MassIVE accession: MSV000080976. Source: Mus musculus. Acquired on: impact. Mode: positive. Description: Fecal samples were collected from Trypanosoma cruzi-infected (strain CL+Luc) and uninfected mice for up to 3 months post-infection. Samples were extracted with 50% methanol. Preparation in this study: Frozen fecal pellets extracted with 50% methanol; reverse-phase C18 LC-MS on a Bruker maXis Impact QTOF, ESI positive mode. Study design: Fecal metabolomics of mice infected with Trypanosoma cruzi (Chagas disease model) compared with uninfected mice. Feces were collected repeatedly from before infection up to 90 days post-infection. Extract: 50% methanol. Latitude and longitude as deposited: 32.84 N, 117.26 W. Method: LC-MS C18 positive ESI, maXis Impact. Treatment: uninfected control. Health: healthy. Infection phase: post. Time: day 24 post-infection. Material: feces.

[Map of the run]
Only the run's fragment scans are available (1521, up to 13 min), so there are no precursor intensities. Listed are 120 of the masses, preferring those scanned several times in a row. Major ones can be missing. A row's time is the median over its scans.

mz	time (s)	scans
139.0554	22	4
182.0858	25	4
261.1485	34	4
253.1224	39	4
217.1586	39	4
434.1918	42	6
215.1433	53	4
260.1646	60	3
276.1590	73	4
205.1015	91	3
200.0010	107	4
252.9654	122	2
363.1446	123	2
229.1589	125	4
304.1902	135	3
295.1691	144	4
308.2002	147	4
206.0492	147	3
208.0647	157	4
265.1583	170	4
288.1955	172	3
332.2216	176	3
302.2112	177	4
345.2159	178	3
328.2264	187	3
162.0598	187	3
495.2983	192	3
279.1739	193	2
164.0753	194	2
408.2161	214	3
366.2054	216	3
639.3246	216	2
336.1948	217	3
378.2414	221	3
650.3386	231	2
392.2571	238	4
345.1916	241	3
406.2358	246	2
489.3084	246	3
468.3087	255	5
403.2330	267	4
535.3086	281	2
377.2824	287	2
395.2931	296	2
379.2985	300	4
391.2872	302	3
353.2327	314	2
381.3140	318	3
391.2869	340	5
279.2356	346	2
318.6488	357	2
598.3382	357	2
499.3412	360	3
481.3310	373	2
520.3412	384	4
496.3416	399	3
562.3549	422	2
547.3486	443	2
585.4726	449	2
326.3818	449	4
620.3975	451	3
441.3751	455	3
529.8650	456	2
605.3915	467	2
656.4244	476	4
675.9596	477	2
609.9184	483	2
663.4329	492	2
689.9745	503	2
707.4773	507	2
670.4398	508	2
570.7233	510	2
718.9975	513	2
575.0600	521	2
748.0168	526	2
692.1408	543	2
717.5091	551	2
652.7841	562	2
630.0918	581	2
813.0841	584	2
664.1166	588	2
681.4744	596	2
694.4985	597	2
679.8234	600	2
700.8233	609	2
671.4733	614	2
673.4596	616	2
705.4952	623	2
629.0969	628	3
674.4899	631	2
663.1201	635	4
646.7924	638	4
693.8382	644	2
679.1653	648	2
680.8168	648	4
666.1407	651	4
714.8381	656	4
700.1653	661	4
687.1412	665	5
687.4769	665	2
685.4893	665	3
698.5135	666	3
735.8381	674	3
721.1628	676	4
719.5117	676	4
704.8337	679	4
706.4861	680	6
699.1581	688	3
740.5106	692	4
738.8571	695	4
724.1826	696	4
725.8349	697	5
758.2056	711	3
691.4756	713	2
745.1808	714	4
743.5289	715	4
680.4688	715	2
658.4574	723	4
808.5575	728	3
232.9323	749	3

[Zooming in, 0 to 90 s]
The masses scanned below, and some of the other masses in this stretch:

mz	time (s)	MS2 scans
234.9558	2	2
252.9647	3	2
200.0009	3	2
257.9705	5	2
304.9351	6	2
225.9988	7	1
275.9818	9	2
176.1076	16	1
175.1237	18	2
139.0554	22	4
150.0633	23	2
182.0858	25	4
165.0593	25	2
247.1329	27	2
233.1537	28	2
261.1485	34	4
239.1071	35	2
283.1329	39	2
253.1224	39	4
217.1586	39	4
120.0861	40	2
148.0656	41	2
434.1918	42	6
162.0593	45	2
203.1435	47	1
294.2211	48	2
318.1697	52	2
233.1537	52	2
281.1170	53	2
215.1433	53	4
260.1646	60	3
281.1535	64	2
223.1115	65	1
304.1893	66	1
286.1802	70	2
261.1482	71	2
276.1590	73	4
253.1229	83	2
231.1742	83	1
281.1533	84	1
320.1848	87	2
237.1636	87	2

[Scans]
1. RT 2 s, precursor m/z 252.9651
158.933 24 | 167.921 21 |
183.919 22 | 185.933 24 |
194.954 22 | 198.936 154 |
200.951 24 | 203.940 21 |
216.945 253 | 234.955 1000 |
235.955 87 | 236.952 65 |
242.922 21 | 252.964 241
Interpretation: Reads as inorganic or metal-containing ion. Estimated probability 0.80.

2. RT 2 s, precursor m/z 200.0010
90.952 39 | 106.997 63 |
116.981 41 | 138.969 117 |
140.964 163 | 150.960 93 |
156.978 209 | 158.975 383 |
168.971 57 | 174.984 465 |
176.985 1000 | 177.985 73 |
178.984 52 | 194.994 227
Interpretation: Reads as inorganic or metal-containing ion. Estimated probability 0.80.

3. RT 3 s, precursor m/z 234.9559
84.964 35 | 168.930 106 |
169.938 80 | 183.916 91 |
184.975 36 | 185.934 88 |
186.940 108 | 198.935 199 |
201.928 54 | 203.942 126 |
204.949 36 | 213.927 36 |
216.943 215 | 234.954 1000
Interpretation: Reads as inorganic or metal-containing ion. Estimated probability 0.80.

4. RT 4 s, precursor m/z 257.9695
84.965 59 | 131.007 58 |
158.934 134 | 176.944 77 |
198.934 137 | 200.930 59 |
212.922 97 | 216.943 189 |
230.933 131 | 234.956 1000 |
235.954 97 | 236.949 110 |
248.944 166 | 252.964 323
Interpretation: Reads as inorganic or metal-containing ion. Estimated probability 0.80.

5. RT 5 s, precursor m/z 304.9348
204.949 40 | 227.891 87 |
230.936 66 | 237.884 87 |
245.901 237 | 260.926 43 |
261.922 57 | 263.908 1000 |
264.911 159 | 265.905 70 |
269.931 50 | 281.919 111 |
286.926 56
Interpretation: Reads as inorganic or metal-containing ion. Estimated probability 0.80.

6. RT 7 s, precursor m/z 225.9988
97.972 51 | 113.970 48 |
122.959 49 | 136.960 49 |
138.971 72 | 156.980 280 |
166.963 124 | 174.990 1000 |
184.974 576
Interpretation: Reads as inorganic or metal-containing ion. Estimated probability 0.80.

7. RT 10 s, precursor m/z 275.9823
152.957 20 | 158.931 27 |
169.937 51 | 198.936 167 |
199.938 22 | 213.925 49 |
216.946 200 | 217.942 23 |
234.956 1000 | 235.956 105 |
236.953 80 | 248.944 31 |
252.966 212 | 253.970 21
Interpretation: Reads as inorganic or metal-containing ion. Estimated probability 0.80.

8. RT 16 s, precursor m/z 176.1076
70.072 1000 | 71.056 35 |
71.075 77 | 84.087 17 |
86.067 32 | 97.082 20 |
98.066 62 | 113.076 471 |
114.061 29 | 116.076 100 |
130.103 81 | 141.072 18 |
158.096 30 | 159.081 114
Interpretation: Ion formula probably C11H14NO+. This ion alone may not settle the call. Much of the strong signal is not assigned to this ion.

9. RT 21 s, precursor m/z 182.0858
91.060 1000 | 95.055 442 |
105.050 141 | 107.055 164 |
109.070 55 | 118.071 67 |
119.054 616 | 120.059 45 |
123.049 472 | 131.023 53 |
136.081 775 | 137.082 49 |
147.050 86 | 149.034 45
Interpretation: Mass differences fit CH2O2 to 136.081, C2H5NO2 to 107.055. No confident formula. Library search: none.

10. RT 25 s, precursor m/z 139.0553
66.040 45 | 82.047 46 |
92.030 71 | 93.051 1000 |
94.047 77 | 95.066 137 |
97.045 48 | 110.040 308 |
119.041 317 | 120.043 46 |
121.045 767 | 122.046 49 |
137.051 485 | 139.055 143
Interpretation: Mass differences fit H2O to 121.045, CO2 to 95.066, CH2O2 to 93.051. No confident formula. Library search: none.

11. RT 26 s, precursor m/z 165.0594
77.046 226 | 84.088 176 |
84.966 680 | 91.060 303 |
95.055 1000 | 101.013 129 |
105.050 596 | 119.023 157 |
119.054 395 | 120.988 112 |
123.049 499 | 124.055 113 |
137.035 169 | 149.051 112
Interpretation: Reads as inorganic or metal-containing ion. A better scan would help confirm this. Estimated probability 0.60.

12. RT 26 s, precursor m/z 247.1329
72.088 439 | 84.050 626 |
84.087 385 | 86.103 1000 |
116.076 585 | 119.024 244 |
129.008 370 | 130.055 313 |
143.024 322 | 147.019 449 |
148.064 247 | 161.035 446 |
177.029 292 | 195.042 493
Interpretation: Ion formula probably C15H19O3+. This spectrum alone may not be enough to confirm it. Much of the strong signal is not assigned to this ion.

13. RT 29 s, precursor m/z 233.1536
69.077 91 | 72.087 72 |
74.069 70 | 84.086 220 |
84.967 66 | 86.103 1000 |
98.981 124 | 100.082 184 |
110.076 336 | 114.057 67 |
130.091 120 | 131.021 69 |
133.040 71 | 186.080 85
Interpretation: No confident formula. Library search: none.

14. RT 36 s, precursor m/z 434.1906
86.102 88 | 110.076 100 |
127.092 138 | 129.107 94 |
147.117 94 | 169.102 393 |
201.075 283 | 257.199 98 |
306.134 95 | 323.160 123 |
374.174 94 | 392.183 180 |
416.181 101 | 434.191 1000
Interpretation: Likely formula C17H31N5O4S2 ([M+H]+, ion C17H32N5O4S2+). A better scan would help confirm this. Estimated probability 0.78.
Annotated peaks:
147.117 C11H15+
169.102 C13H13+
201.075 C13H13S+
257.199 C12H25N4O2+
306.134 C12H24N3O2S2+
323.160 C12H27N4O2S2+
392.183 C15H30N5O3S2+ (loss of C2H2O)
416.181 C17H30N5O3S2+ (loss of H2O)
434.191 C17H32N5O4S2+ (precursor)

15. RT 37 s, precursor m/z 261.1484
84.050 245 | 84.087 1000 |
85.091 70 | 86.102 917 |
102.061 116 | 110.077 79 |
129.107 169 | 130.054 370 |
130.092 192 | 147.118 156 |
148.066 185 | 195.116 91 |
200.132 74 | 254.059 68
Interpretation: Ion formula probably C11H21N2O5+. A better scan would help confirm this. Much of the strong signal is not assigned to this ion.

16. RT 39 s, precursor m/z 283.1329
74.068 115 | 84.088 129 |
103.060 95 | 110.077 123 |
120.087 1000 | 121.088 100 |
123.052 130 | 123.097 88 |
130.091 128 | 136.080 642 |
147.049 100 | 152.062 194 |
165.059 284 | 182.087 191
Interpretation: Ion formula probably C13H19N2O5+. A better scan would help confirm this.

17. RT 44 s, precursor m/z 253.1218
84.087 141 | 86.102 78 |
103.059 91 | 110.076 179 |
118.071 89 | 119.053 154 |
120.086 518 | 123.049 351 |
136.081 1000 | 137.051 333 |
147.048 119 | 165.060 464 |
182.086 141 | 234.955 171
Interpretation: Formula candidates: C9H21N2O4S+, score 0.12. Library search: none.

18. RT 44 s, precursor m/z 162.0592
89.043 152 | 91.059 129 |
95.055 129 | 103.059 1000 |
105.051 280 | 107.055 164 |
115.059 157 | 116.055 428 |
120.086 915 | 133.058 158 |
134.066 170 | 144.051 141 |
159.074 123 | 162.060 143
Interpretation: Ion formula probably C6H12NO2S+. A better scan would help confirm this.

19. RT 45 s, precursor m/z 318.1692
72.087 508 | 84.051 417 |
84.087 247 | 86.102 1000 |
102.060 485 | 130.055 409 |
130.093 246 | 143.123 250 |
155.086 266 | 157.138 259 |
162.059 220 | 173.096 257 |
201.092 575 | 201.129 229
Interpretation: Ion formula probably C13H24N3O6+. A better scan would help confirm this. Much of the strong signal is not assigned to this ion.

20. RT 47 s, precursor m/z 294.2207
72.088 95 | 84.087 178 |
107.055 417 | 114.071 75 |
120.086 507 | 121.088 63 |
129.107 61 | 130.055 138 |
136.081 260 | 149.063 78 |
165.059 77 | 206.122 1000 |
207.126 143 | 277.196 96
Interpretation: Ion formula probably C16H28N3O2+. Much of the strong signal is not assigned to this ion.

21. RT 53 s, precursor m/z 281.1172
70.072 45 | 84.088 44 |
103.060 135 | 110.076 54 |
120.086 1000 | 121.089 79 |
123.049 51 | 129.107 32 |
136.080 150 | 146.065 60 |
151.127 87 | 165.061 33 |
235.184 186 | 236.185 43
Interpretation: Formula candidates: C10H21N2O5S+, score 0.12. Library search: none.

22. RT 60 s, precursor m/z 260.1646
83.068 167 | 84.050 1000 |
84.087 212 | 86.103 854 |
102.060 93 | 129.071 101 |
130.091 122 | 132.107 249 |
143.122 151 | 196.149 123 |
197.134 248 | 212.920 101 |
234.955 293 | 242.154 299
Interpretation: Mass differences fit H2O to 242.154, CH2O2 + H2O to 196.149. By mass alone: 129.071 C10H9+. No confident formula. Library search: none.

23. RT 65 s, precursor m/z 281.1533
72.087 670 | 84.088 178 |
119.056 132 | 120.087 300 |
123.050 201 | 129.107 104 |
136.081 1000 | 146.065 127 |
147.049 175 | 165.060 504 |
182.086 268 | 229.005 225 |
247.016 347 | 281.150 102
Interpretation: Ion formula probably C14H21N2O4+. Much of the strong signal is not assigned to this ion.

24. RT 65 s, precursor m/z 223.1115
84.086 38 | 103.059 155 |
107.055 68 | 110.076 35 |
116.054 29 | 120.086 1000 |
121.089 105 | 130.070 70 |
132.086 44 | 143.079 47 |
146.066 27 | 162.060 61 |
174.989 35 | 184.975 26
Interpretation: Formula candidates: C8H19N2O3S+, score 0.67. Top candidate: [M+H]+ of C8H18N2O3S. Assuming C8H19N2O3S+: fragment formulas: 162.060 C6H12NO2S+, 132.086 C6H14NS+, 130.070 C6H12NS+, 120.086 C5H14NS+, 103.059 C5H11S+. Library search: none.

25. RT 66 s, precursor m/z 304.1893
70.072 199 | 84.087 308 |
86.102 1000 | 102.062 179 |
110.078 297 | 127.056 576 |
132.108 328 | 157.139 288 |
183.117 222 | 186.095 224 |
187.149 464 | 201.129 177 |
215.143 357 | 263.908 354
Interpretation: Ion formula probably C13H26N3O5+. A better scan would help confirm this. Much of the strong signal is not assigned to this ion.

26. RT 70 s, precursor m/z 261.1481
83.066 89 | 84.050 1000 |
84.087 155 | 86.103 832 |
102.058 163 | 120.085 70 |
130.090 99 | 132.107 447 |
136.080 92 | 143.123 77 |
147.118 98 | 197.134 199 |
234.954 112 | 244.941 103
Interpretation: Ion formula probably C11H21N2O5+. A better scan would help confirm this. Much of the strong signal is not assigned to this ion.

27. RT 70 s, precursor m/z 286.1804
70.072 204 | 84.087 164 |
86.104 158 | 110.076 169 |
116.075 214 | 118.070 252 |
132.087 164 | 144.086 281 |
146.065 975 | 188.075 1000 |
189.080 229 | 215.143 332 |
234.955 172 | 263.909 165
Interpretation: No confident formula. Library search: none.

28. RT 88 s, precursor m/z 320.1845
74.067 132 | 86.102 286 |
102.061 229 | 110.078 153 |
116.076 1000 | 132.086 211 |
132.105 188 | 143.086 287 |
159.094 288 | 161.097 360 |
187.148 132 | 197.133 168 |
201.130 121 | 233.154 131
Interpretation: By mass alone: 143.086 C11H11+. Formula candidates: C15H31NO2PS+, score 0.08. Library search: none.

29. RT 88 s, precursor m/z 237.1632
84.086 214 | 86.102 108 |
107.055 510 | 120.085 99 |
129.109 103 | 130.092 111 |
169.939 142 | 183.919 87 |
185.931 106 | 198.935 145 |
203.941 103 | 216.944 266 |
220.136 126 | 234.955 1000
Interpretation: Ion formula probably C13H21N2O2+. This spectrum alone may not be enough to confirm it. Much of the strong signal is not assigned to this ion.

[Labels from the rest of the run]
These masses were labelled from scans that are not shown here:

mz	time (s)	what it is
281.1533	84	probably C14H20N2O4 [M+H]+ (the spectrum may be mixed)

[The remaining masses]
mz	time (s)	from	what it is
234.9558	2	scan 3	probably an inorganic or metal-containing ion
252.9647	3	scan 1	probably an inorganic or metal-containing ion
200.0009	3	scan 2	probably an inorganic or metal-containing ion
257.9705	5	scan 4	probably an inorganic or metal-containing ion
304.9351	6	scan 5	probably an inorganic or metal-containing ion
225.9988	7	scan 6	probably an inorganic or metal-containing ion
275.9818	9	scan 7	probably an inorganic or metal-containing ion
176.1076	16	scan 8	tentatively C11H14NO+ (the spectrum may be mixed)
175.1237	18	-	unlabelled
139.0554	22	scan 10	unlabelled
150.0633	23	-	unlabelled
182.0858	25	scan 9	unlabelled
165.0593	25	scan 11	probably an inorganic or metal-containing ion
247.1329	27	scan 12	tentatively C15H19O3+ (the spectrum may be mixed)
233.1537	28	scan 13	unlabelled
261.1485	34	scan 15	tentatively C11H21N2O5+ (the spectrum may be mixed)
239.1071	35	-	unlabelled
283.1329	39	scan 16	tentatively C13H19N2O5+
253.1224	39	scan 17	unlabelled
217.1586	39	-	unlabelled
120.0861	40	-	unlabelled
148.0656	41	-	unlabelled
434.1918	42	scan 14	probably C17H31N5O4S2 [M+H]+
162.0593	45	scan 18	tentatively C6H12NO2S+
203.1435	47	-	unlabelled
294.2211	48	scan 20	tentatively C16H28N3O2+ (the spectrum may be mixed)
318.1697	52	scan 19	tentatively C13H24N3O6+ (the spectrum may be mixed)
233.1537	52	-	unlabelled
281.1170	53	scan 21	unlabelled
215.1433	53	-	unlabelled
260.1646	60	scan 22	unlabelled
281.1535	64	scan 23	tentatively C14H21N2O4+ (the spectrum may be mixed)
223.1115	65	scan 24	unlabelled
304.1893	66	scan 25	tentatively C13H26N3O5+ (the spectrum may be mixed)
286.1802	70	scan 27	unlabelled
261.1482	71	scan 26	tentatively C11H21N2O5+ (the spectrum may be mixed)
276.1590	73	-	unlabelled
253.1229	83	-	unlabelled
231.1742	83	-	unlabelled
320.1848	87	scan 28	unlabelled
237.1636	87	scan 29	tentatively C13H21N2O2+ (the spectrum may be mixed)